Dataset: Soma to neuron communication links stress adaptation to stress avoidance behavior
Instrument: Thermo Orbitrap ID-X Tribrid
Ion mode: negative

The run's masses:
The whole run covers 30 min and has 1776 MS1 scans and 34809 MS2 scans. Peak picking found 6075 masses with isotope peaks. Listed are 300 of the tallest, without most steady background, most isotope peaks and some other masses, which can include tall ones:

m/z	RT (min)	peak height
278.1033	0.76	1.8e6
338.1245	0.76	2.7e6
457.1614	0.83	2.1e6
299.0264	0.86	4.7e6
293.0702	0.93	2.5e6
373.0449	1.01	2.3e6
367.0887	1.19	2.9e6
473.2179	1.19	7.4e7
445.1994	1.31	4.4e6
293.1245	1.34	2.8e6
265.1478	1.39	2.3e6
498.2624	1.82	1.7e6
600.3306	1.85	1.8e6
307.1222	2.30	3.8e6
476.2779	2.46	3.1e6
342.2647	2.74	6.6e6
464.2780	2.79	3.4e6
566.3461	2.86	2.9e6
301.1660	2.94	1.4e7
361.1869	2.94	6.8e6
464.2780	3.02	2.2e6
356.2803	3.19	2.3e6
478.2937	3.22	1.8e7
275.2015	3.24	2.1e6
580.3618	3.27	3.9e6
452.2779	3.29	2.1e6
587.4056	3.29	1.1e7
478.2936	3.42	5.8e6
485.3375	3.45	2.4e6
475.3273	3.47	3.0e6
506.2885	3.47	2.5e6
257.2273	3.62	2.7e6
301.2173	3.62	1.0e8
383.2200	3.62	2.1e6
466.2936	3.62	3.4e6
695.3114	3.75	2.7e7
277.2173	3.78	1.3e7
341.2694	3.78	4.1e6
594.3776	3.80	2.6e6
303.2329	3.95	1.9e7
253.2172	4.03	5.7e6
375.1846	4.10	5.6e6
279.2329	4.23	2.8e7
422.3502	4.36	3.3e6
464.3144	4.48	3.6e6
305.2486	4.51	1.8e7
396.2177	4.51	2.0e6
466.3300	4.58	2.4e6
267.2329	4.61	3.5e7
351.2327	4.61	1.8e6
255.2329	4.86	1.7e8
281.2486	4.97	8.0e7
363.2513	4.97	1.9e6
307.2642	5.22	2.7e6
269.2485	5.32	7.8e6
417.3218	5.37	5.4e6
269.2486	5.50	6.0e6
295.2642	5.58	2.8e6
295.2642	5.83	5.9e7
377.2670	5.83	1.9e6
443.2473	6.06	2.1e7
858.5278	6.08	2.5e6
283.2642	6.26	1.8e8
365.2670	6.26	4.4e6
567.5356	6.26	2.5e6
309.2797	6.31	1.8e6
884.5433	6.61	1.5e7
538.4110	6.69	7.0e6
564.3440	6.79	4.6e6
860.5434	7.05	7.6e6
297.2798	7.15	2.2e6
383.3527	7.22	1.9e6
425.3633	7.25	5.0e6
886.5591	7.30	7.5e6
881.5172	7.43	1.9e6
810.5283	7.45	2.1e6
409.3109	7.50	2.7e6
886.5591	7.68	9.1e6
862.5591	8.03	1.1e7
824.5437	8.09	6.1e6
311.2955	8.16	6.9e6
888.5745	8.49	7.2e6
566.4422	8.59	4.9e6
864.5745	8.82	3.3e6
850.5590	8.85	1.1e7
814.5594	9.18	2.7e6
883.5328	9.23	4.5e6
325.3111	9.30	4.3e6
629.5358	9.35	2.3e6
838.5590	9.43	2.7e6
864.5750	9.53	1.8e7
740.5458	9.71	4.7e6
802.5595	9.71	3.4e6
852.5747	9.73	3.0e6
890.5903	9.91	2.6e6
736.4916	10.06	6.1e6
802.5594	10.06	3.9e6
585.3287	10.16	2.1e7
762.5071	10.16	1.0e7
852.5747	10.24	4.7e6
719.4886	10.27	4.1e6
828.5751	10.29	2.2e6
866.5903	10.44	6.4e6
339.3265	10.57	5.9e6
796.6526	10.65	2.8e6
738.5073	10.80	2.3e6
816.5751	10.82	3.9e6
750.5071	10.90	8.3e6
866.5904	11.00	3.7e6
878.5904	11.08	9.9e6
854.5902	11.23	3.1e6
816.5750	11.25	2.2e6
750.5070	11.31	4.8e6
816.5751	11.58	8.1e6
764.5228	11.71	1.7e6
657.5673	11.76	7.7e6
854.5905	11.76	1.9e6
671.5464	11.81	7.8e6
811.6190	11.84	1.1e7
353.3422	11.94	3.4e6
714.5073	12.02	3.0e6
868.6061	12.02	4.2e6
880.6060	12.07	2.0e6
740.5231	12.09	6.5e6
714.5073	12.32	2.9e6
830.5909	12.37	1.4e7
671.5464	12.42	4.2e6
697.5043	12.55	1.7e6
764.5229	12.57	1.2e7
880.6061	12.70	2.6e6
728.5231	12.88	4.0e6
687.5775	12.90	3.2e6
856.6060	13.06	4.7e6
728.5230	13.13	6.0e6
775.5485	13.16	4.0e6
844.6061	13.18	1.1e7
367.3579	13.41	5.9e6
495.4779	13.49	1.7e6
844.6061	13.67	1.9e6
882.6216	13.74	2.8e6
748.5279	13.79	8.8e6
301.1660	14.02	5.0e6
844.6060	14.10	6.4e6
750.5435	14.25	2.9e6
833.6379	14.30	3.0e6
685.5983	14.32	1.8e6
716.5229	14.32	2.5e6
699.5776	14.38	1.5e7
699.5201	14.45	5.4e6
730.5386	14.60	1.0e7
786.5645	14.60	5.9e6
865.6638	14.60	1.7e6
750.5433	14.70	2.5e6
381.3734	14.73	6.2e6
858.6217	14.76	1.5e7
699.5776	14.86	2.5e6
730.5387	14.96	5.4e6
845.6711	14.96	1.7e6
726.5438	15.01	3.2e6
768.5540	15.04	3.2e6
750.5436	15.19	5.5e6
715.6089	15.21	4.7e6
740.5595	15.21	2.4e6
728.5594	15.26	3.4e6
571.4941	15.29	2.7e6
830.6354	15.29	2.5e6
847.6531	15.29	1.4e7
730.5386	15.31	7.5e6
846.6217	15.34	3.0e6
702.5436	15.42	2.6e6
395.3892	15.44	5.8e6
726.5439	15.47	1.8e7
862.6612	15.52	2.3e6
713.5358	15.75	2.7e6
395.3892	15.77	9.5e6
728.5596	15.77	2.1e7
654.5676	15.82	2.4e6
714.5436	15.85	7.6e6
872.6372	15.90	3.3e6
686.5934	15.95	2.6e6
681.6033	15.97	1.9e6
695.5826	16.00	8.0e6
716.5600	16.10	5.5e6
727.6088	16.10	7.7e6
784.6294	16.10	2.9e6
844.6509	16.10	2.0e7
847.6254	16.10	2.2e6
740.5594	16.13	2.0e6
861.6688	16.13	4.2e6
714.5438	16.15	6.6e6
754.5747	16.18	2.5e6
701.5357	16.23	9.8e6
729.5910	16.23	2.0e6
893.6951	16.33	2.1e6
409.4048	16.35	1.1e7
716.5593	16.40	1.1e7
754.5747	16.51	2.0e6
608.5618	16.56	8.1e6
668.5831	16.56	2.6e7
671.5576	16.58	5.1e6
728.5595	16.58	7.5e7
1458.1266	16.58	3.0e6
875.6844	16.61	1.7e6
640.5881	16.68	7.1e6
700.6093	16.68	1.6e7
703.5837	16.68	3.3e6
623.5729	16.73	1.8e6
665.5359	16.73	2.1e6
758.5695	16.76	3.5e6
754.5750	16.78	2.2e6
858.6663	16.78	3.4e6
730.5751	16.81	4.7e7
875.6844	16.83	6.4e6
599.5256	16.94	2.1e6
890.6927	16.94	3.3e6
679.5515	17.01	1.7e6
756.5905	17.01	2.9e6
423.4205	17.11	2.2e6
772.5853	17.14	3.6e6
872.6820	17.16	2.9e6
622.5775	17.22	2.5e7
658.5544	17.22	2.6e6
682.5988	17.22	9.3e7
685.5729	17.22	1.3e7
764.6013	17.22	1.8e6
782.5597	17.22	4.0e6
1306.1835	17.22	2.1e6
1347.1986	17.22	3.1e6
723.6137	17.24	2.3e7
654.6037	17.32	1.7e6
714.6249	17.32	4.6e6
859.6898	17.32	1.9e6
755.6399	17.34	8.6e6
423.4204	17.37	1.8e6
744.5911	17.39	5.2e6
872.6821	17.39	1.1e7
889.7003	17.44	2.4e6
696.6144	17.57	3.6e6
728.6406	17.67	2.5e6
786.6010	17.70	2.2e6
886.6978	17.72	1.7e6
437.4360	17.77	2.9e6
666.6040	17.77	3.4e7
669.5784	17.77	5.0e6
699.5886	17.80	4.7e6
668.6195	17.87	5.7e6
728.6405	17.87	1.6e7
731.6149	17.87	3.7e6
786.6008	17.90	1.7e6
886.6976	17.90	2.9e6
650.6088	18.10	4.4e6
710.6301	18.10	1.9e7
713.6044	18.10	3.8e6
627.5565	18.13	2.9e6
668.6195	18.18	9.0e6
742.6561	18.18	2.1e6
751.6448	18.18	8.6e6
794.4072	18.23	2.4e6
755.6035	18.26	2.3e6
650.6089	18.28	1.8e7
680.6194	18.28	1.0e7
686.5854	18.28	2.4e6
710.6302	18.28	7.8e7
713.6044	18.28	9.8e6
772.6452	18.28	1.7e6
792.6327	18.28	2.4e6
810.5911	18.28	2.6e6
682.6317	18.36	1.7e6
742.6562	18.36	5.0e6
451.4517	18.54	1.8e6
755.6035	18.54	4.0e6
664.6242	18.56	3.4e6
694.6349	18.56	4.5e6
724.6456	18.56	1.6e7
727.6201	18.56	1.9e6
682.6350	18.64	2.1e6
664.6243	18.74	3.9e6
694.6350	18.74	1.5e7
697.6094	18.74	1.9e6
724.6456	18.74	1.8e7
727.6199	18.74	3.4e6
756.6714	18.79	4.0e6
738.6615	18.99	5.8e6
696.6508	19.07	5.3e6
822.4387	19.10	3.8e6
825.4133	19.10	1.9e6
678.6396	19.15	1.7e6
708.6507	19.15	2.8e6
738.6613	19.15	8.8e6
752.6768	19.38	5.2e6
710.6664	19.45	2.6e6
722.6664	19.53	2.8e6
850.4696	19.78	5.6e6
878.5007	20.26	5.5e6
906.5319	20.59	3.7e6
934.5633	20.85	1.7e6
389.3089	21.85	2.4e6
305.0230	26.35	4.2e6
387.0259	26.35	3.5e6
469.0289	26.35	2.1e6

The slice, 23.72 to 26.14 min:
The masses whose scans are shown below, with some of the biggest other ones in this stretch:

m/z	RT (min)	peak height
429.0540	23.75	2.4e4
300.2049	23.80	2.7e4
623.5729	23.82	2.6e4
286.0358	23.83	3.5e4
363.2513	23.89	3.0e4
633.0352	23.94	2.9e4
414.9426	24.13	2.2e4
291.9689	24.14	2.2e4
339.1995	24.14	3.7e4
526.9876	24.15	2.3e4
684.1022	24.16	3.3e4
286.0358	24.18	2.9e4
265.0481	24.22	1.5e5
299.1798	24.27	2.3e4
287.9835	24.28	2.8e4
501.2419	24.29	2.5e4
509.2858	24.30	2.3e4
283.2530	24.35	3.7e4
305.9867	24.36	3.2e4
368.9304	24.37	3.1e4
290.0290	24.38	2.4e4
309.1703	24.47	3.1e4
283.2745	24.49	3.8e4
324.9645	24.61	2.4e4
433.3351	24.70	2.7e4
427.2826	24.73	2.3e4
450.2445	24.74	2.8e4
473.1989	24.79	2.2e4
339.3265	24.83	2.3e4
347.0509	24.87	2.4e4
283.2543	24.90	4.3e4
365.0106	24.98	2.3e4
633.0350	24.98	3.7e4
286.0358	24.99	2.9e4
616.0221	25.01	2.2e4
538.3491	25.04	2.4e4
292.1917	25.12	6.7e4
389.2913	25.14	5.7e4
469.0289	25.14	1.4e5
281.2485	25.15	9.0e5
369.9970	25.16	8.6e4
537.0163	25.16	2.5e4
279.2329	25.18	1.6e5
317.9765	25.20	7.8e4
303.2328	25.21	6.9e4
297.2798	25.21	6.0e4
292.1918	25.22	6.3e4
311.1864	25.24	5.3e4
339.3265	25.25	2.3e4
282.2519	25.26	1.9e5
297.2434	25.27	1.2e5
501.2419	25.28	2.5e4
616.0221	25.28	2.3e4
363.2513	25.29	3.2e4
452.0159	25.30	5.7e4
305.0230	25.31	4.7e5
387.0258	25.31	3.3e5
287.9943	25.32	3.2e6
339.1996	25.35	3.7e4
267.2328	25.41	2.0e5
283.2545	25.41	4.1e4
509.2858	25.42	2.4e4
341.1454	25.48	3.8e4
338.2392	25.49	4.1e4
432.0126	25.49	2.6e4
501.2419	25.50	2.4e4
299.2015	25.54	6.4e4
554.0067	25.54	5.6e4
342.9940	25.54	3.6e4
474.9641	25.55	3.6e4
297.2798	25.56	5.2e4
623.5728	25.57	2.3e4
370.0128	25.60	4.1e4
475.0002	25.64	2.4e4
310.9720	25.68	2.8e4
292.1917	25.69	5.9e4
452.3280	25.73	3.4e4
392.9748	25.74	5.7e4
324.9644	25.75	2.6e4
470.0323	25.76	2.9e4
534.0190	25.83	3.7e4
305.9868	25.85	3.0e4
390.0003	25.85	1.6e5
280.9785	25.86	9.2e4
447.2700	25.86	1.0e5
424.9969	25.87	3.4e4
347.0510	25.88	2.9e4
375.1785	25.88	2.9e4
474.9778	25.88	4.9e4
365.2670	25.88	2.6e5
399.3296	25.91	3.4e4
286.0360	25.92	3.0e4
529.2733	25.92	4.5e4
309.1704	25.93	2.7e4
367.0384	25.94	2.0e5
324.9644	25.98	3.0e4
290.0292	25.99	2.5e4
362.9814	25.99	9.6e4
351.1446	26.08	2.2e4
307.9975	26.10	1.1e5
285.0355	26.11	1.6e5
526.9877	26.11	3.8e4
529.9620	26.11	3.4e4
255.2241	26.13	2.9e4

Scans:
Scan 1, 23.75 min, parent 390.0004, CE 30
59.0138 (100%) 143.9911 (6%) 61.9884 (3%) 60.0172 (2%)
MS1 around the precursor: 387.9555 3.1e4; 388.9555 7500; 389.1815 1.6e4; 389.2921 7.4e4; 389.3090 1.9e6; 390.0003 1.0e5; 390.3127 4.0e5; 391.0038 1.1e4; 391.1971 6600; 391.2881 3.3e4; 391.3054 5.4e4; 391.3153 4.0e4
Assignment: Reads as salt cluster ion (C8H12NO11Na4-). (p = 0.97) The spectrum may be mixed.

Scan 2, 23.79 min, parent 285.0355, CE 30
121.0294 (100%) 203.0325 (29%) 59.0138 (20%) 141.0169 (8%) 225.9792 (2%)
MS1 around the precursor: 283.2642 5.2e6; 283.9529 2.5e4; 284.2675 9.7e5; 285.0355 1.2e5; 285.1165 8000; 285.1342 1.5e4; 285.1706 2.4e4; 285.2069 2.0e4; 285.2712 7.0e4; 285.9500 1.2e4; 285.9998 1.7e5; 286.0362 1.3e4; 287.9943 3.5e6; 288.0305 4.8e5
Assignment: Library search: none. Candidate ion formulas, none certain: C10H9N2O8- 0.33. The spectrum may be mixed.

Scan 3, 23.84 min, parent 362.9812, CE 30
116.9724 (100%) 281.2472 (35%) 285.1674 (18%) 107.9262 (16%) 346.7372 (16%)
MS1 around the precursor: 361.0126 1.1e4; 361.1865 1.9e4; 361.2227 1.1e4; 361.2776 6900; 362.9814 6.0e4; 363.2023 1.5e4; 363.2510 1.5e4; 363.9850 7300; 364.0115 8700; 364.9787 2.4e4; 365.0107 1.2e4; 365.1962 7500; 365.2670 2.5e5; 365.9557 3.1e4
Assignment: Reads as salt cluster ion (C8H12O8ClNa4-). A better scan would help confirm this. (p = 0.87)

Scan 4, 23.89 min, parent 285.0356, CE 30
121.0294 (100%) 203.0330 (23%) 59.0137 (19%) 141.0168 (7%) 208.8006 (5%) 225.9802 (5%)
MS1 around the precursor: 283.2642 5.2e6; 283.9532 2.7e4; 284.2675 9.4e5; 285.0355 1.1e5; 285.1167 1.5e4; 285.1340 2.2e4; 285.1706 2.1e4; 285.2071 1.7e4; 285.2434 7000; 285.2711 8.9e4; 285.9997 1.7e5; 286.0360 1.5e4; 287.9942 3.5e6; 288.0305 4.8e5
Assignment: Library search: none. Candidate ion formulas, none certain: C10H9N2O8- 0.18. The spectrum may be mixed.

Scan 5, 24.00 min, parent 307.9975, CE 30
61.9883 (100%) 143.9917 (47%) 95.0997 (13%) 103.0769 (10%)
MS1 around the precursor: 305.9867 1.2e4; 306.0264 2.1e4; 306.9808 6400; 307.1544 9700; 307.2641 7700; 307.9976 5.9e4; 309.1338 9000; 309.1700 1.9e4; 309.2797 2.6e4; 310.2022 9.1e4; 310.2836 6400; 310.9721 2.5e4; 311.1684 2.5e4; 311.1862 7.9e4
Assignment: Reads as salt cluster ion (C6H9NO9Na3-). (p = 0.96)

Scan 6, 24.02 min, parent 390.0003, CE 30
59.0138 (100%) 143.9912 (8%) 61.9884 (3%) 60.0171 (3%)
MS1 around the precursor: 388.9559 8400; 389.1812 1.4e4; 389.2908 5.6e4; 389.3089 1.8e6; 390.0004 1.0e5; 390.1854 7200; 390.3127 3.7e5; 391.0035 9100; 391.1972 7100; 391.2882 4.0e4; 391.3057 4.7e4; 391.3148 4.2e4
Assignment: Reads as salt cluster ion (C8H12NO11Na4-). (p = 0.97) The spectrum may be mixed.

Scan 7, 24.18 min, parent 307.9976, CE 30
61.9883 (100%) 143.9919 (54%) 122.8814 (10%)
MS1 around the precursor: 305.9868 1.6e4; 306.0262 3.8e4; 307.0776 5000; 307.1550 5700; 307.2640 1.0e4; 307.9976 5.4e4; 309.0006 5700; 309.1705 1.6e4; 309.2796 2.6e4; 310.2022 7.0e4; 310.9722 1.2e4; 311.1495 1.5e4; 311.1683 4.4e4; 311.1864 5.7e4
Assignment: Reads as salt cluster ion (C6H9NO9Na3-). (p = 0.95)

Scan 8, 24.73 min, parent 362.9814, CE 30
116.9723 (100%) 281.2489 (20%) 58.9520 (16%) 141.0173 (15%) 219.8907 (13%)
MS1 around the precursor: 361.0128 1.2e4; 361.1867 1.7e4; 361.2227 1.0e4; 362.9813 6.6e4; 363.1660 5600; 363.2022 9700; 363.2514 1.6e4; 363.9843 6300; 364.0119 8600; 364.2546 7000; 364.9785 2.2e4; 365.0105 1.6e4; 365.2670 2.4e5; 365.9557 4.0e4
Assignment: Reads as salt cluster ion (C8H12O8ClNa4-). (p = 0.92)

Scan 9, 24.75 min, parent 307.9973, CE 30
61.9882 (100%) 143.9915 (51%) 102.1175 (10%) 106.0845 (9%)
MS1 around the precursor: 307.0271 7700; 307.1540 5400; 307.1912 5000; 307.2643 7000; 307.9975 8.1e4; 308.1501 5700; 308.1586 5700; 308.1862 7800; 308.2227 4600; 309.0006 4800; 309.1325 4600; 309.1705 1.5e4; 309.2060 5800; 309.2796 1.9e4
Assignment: Reads as salt cluster ion (C6H9NO9Na3-). (p = 0.96)

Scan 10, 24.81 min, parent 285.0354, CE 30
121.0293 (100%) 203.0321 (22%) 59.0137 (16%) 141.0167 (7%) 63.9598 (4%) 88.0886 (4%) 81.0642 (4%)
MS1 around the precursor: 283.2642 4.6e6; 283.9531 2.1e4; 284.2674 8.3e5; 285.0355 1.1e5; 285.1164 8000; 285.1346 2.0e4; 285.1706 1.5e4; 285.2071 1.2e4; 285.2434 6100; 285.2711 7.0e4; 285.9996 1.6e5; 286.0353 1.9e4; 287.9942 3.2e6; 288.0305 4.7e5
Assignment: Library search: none. Candidate ion formulas, none certain: C10H9N2O8- 0.10. The spectrum may be mixed.

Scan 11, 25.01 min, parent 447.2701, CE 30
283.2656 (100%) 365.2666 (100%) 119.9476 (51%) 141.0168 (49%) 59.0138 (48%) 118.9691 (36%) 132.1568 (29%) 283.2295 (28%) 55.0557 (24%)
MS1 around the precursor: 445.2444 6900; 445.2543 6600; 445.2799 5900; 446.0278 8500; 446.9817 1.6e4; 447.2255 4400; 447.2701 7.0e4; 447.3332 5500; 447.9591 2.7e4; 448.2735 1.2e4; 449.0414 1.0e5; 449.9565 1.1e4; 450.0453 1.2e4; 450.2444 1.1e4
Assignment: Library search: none. No formula scored well.

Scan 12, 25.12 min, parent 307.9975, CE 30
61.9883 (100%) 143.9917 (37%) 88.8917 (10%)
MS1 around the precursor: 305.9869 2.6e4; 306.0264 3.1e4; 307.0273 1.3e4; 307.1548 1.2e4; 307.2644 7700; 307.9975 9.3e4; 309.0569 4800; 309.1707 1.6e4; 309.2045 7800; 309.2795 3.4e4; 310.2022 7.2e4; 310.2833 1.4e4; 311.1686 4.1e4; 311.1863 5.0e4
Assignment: Reads as salt cluster ion (C6H9NO9Na3-). (p = 0.97)

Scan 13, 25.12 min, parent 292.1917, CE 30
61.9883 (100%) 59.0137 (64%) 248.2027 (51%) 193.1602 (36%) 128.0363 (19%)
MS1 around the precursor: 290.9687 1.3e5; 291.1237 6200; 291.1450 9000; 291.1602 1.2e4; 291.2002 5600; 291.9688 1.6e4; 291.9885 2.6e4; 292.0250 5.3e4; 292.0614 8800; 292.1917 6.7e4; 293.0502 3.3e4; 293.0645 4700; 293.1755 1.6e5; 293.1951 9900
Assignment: Tentative composition C17H26NO3-. This ion alone may not settle the call. (p = 0.71) The spectrum may be mixed.
Peak formulas, by exact mass:
  59.0137 = C2H3O2-
  128.0363 = C5H6NO3-
  193.1602 = C13H21O- (C4H5NO2 lost)
  248.2027 = C16H26NO- (CO2 lost)

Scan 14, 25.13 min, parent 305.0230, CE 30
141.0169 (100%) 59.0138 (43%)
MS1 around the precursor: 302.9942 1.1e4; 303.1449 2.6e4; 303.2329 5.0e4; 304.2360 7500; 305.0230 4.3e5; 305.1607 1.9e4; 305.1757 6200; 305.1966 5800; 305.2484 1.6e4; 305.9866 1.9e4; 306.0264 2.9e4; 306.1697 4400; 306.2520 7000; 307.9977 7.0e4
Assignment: Reads as salt cluster ion (C8H12O8Na3-). (p = 0.97)

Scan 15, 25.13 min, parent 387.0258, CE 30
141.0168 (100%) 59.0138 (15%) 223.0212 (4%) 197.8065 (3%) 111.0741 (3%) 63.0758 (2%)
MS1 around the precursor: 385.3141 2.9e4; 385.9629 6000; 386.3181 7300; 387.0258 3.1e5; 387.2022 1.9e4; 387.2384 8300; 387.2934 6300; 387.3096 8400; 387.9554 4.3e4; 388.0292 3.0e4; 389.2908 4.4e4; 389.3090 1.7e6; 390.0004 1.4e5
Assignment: Reads as salt cluster ion (C10H15O10Na4-). (p = 0.89)

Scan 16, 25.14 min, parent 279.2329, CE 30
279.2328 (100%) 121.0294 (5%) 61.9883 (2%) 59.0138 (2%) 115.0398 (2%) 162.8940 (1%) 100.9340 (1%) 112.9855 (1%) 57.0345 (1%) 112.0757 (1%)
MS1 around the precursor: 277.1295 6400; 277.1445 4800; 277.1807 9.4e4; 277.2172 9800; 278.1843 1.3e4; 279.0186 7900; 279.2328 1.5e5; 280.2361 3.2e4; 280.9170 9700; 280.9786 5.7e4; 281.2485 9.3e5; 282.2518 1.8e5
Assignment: The ion is C18H31O2-.

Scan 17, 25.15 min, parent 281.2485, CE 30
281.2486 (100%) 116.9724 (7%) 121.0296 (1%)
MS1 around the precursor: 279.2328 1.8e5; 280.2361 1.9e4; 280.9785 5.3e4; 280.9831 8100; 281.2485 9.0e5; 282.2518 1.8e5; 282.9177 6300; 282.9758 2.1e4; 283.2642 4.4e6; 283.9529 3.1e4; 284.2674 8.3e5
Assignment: Tentative composition C18H33O2-. A better scan would help confirm this.

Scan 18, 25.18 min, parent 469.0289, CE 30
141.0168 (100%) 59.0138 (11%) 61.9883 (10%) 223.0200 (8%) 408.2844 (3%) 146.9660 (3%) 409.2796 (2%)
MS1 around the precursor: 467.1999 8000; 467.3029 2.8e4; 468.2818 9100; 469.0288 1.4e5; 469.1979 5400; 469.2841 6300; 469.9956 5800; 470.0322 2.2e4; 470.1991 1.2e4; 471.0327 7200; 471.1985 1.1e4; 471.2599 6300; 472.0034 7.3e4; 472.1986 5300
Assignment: Reads as salt cluster ion (C12H18O12Na5-). (p = 0.92)

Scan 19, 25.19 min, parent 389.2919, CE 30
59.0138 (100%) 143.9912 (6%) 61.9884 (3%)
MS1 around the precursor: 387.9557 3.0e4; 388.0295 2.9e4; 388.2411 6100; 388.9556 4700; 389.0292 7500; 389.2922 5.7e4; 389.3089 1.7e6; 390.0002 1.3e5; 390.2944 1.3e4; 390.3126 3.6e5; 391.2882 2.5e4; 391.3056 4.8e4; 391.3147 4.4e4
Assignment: The ion is C21H41O6-. A better scan would help confirm this. (p = 0.91) The spectrum may be mixed.
Peak formulas, by exact mass:
  59.0138 = C2H3O2-

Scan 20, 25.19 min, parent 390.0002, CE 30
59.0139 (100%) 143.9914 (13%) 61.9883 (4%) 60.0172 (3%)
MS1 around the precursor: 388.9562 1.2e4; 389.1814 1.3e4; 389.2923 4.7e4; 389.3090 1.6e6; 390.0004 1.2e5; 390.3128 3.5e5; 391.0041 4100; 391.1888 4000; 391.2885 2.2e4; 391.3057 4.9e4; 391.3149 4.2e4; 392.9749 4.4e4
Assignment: Reads as salt cluster ion (C8H12NO11Na4-). (p = 0.97) The spectrum may be mixed.

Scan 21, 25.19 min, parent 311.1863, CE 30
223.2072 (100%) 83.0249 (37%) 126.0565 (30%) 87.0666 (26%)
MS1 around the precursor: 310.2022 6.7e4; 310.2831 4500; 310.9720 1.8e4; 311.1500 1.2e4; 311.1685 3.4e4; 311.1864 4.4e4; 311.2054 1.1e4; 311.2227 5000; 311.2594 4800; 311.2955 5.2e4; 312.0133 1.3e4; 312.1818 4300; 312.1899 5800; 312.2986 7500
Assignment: The ion is C17H27O5-. A better scan would help confirm this. (p = 0.93) The spectrum may be mixed.
Peak formulas, by exact mass:
  223.2072 = C15H27O- (C2O4 lost)

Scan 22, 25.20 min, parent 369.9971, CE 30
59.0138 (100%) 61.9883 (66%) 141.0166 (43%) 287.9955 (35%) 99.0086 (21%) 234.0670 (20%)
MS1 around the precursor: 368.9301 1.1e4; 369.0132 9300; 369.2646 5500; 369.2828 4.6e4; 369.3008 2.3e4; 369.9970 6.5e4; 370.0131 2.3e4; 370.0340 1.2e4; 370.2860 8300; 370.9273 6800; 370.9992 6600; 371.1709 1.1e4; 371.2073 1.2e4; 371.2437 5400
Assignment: Reads as magnesium adduct ion (MgC16H9NO6Cl-). (p = 0.51) The spectrum may be mixed.

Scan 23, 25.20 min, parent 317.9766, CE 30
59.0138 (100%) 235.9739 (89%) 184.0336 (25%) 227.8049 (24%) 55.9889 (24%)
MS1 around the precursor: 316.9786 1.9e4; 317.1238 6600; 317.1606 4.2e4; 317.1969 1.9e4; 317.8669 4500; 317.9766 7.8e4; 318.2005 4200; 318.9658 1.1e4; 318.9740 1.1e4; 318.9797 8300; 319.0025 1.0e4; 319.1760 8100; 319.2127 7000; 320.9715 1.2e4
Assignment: Reads as salt cluster ion (C6H11NO8PNaK-). A better scan would help confirm this. (p = 0.93)

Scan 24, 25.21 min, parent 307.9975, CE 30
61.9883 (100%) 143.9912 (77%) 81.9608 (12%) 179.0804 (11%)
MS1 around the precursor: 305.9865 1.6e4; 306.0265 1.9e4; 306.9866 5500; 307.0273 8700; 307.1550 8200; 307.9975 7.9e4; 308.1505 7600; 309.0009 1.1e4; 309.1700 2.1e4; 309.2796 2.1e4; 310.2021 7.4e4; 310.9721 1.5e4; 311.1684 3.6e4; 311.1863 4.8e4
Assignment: Reads as salt cluster ion (C6H9NO9Na3-). A better scan would help confirm this. (p = 0.93)

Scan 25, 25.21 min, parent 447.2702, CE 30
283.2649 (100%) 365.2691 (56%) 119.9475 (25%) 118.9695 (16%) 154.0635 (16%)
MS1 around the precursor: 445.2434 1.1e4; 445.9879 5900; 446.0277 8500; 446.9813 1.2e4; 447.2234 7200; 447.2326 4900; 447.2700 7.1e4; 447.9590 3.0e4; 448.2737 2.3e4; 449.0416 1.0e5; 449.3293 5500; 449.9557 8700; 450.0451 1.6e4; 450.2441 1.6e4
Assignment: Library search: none. Candidate ion formulas, none certain: C19H39ClF3N4O2- 0.17.

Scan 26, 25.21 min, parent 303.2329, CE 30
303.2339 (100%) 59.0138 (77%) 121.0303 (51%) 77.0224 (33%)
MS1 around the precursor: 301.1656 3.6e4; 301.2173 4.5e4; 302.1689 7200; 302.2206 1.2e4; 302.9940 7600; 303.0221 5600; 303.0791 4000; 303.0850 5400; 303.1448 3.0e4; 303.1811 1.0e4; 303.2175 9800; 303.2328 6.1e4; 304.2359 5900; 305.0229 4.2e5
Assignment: Tentative composition C20H31O2-. A better scan would help confirm this. (p = 0.84) The spectrum may be mixed.
Peak formulas, by exact mass:
  59.0138 = C2H3O2-
  121.0303 = C7H5O2-
  303.2339 = C20H31O2- (precursor)

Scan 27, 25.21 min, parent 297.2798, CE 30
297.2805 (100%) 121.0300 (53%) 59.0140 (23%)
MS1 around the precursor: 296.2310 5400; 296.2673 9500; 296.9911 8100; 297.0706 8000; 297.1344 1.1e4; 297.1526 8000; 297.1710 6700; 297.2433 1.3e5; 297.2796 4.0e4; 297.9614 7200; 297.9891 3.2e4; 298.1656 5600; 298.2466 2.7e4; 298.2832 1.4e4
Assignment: The ion is C19H37O2-. The spectrum may be mixed.

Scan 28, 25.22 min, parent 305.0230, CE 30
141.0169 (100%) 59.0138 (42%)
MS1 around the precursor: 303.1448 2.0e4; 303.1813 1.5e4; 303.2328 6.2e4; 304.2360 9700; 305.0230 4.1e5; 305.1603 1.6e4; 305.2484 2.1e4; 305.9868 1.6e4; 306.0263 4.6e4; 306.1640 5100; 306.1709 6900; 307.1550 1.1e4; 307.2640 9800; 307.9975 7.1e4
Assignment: Reads as salt cluster ion (C8H12O8Na3-). (p = 0.97)

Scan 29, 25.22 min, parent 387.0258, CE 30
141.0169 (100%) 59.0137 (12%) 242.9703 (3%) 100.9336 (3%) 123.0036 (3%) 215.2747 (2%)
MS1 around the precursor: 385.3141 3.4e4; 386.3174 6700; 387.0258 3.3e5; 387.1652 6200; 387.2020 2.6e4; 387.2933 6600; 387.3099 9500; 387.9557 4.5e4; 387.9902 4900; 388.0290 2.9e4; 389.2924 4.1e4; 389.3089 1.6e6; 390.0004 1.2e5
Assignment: Reads as salt cluster ion (C10H15O10Na4-). (p = 0.86)

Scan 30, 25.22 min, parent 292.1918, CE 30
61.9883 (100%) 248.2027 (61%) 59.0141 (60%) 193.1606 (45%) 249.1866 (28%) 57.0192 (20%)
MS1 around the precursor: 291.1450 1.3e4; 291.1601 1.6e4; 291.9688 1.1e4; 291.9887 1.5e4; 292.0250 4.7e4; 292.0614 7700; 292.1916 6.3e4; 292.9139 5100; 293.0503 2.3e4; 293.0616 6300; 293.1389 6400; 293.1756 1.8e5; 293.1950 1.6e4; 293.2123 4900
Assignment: Tentative composition C17H26NO3-. This ion alone may not settle the call. (p = 0.64) The spectrum may be mixed.
Peak formulas, by exact mass:
  59.0141 = C2H3O2-
  193.1606 = C13H21O- (C4H5NO2 lost)
  248.2027 = C16H26NO- (CO2 lost)
  249.1866 = C16H25O2- (HNCO lost)

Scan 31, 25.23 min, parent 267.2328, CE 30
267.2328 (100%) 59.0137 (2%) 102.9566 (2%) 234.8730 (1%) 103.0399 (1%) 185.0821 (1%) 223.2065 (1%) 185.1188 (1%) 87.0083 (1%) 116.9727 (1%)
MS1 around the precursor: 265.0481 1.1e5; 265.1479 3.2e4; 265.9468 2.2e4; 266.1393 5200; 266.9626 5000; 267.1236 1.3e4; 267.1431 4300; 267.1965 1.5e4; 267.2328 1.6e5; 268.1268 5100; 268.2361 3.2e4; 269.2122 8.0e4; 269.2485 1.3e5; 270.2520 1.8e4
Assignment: Tentative composition C17H31O2-.

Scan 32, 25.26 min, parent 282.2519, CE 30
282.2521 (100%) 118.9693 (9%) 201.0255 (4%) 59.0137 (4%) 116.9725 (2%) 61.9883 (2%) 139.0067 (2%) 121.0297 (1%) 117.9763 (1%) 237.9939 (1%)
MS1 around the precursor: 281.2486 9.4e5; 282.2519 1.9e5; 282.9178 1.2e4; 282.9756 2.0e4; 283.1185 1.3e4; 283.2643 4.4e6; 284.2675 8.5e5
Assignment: Tentative composition C18H33O2-. What was isolated is the M+1 isotope of that ion.

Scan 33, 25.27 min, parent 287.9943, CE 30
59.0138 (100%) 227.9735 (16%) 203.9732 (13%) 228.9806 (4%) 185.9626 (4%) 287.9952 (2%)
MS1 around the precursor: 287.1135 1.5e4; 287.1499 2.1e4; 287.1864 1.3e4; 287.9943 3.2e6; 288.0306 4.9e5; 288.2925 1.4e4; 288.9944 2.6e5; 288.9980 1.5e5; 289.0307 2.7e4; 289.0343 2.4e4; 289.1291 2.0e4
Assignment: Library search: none. Candidate ion formulas, none certain: C8H8N3O5P2- 0.62; C6H11NO8PS- 0.26. If right, neutral C8H9N3O5P2, [M-H]-. Under C8H8N3O5P2-: assigned product ions: 227.9735 C6H4N3O3P2-, 203.9732 C4H4N3O3P2-, 59.0138 C2H3O2-. Mass differences fit C2H4O2 to 227.9735.

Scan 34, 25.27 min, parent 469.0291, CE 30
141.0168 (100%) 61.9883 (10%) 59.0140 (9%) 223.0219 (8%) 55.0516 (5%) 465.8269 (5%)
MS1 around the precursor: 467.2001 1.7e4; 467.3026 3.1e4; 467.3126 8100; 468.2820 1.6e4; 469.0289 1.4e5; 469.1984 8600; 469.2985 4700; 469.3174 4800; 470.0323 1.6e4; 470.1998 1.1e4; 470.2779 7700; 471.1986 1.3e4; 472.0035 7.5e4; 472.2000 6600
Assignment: Reads as salt cluster ion (C12H18O12Na5-). (p = 0.92)

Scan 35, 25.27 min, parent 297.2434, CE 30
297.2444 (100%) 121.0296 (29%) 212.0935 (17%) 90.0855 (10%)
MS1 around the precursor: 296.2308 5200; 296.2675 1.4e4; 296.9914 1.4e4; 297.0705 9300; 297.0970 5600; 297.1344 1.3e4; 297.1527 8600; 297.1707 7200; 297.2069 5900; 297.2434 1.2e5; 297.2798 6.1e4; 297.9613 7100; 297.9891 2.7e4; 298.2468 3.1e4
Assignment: The ion is C18H33O3-. A better scan would help confirm this. The spectrum may be mixed.

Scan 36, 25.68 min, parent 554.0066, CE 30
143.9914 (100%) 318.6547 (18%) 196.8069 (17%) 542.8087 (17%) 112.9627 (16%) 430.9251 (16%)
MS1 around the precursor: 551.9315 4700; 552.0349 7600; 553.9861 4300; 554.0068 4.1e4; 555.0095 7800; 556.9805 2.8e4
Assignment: Reads as inorganic or metal-containing ion. (p = 0.65)

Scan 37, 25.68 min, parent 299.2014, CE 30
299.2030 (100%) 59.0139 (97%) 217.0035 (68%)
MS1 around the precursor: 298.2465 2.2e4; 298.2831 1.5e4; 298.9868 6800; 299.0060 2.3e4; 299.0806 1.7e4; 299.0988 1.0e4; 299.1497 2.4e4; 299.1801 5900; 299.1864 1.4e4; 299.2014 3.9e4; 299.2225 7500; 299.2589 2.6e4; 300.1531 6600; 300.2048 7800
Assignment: Tentative composition C20H27O2-. (p = 0.66) The spectrum may be mixed.
Peak formulas, by exact mass:
  59.0139 = C2H3O2-
  299.2030 = C20H27O2- (precursor)
Chance of each structure for C20H28O2 [M-H]-:
  dehydroabietic acid, CC(C)c1ccc2c(c1)CCC1C(C)(C(=O)O)CCCC21C (0.41)
  other (0.59)

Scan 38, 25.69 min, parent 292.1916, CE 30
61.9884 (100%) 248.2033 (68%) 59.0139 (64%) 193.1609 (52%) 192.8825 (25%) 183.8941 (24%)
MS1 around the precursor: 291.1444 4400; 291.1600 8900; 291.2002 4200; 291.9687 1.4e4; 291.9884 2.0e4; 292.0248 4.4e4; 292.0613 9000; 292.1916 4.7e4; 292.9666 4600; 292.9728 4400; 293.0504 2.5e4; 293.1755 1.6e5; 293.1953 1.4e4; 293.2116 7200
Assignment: Tentative composition C17H26NO3-. This ion alone may not settle the call. The spectrum may be mixed.

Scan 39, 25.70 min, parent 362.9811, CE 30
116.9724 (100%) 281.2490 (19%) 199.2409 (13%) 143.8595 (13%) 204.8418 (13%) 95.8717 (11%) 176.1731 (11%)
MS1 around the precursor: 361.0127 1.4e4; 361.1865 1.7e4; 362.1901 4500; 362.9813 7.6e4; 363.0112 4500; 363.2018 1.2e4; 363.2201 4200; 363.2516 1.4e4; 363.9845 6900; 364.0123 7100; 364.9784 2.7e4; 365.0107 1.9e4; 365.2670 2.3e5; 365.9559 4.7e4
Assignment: Reads as inorganic or metal-containing ion. (p = 0.65)

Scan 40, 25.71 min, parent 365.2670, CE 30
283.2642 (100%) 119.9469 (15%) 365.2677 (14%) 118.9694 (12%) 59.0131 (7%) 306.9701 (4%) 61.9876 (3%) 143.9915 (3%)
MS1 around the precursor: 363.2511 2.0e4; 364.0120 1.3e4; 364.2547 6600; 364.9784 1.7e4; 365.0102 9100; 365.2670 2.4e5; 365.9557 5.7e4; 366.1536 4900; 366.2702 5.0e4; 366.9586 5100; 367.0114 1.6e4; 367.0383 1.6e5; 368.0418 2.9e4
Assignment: Tentative composition C20H38NaO4-. This ion alone may not settle the call. (p = 0.78).
Peak formulas, by exact mass:
  59.0131 = C2H3O2-
  283.2642 = C18H35O2- (C2H3NaO2 lost)
  365.2677 = C20H38NaO4- (precursor)

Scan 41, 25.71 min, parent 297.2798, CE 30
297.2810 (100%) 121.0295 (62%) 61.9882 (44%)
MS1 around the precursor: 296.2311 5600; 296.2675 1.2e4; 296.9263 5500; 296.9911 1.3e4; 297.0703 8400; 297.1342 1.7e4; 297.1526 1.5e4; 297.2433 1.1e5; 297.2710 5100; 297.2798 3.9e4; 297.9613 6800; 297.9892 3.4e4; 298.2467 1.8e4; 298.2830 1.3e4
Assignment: Tentative composition C19H37O2-. A better scan would help confirm this. The spectrum may be mixed.

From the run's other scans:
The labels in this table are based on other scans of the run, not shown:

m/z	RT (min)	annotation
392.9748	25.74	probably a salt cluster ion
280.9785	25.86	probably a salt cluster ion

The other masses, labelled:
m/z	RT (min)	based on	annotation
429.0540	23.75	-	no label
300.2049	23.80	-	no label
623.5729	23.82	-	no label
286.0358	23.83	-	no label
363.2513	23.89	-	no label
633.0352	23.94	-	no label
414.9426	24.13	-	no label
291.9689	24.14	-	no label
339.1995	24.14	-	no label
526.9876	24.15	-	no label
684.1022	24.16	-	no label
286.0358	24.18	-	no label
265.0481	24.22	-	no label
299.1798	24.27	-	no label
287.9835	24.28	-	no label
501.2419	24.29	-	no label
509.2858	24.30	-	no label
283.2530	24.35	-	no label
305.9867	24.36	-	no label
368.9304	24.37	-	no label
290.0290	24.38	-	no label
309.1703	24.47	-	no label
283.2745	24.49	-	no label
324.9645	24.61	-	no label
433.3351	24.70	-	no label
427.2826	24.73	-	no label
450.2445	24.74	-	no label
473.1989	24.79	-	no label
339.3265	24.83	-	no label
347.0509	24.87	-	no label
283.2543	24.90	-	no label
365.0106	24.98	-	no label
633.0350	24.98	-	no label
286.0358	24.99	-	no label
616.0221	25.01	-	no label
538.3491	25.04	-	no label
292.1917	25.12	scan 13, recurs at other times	tentatively C17H26NO3- (the spectrum may be mixed) (perhaps background, or a peak's tail)
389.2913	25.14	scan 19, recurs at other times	probably C21H41O6- (the spectrum may be mixed) (perhaps background, or a peak's tail)
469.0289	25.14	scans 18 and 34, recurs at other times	probably a salt cluster ion (perhaps background, or a peak's tail)
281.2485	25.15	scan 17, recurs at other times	tentatively C18H33O2- (perhaps background, or a peak's tail)
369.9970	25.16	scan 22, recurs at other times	probably a magnesium adduct ion (perhaps background, or a peak's tail)
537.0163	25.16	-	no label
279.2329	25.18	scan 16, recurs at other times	probably C18H31O2- (perhaps background, or a peak's tail)
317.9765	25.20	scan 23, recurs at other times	probably a salt cluster ion (perhaps background, or a peak's tail)
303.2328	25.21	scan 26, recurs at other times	tentatively C20H31O2- (the spectrum may be mixed) (perhaps background, or a peak's tail)
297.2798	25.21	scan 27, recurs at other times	probably C19H37O2- (the spectrum may be mixed) (perhaps background, or a peak's tail)
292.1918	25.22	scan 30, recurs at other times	tentatively C17H26NO3- (the spectrum may be mixed) (perhaps background, or a peak's tail)
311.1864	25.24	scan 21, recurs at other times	probably C17H27O5- (the spectrum may be mixed) (perhaps background, or a peak's tail)
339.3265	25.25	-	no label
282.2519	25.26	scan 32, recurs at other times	perhaps an isotope peak of C18H33O2- (perhaps background, or a peak's tail)
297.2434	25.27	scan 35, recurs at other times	probably C18H33O3- (the spectrum may be mixed) (perhaps background, or a peak's tail)
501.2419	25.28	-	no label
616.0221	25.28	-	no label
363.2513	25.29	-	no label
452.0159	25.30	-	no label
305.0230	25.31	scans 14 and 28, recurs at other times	probably a salt cluster ion (perhaps background, or a peak's tail)
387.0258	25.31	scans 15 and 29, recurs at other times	probably a salt cluster ion (perhaps background, or a peak's tail)
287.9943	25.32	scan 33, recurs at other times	no label (perhaps background, or a peak's tail)
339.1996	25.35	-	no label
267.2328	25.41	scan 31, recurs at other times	tentatively C17H31O2- (perhaps background, or a peak's tail)
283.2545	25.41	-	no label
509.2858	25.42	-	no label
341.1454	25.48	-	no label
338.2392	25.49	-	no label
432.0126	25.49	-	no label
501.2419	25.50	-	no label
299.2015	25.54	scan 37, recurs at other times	tentatively C20H27O2- (the spectrum may be mixed) (perhaps background, or a peak's tail)
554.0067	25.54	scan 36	probably an inorganic or metal-containing ion
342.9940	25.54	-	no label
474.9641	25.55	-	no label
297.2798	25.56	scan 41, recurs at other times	tentatively C19H37O2- (the spectrum may be mixed) (perhaps background, or a peak's tail)
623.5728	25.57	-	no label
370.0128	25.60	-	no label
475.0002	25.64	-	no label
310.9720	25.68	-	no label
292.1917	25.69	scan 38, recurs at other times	tentatively C17H26NO3- (the spectrum may be mixed) (perhaps background, or a peak's tail)
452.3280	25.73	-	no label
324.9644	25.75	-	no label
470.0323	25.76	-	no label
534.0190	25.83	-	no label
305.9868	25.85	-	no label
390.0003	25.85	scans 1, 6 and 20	probably a salt cluster ion
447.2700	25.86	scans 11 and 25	no label
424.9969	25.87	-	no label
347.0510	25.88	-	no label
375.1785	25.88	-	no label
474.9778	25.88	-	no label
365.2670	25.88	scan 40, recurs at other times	tentatively C20H38NaO4- (perhaps background, or a peak's tail)
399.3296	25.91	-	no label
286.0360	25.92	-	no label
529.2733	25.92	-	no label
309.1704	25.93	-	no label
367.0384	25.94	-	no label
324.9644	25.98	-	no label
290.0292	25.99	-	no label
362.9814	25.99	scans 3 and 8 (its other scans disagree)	probably a salt cluster ion
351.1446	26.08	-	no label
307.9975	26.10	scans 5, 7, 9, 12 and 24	probably a salt cluster ion
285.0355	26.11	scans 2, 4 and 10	no label
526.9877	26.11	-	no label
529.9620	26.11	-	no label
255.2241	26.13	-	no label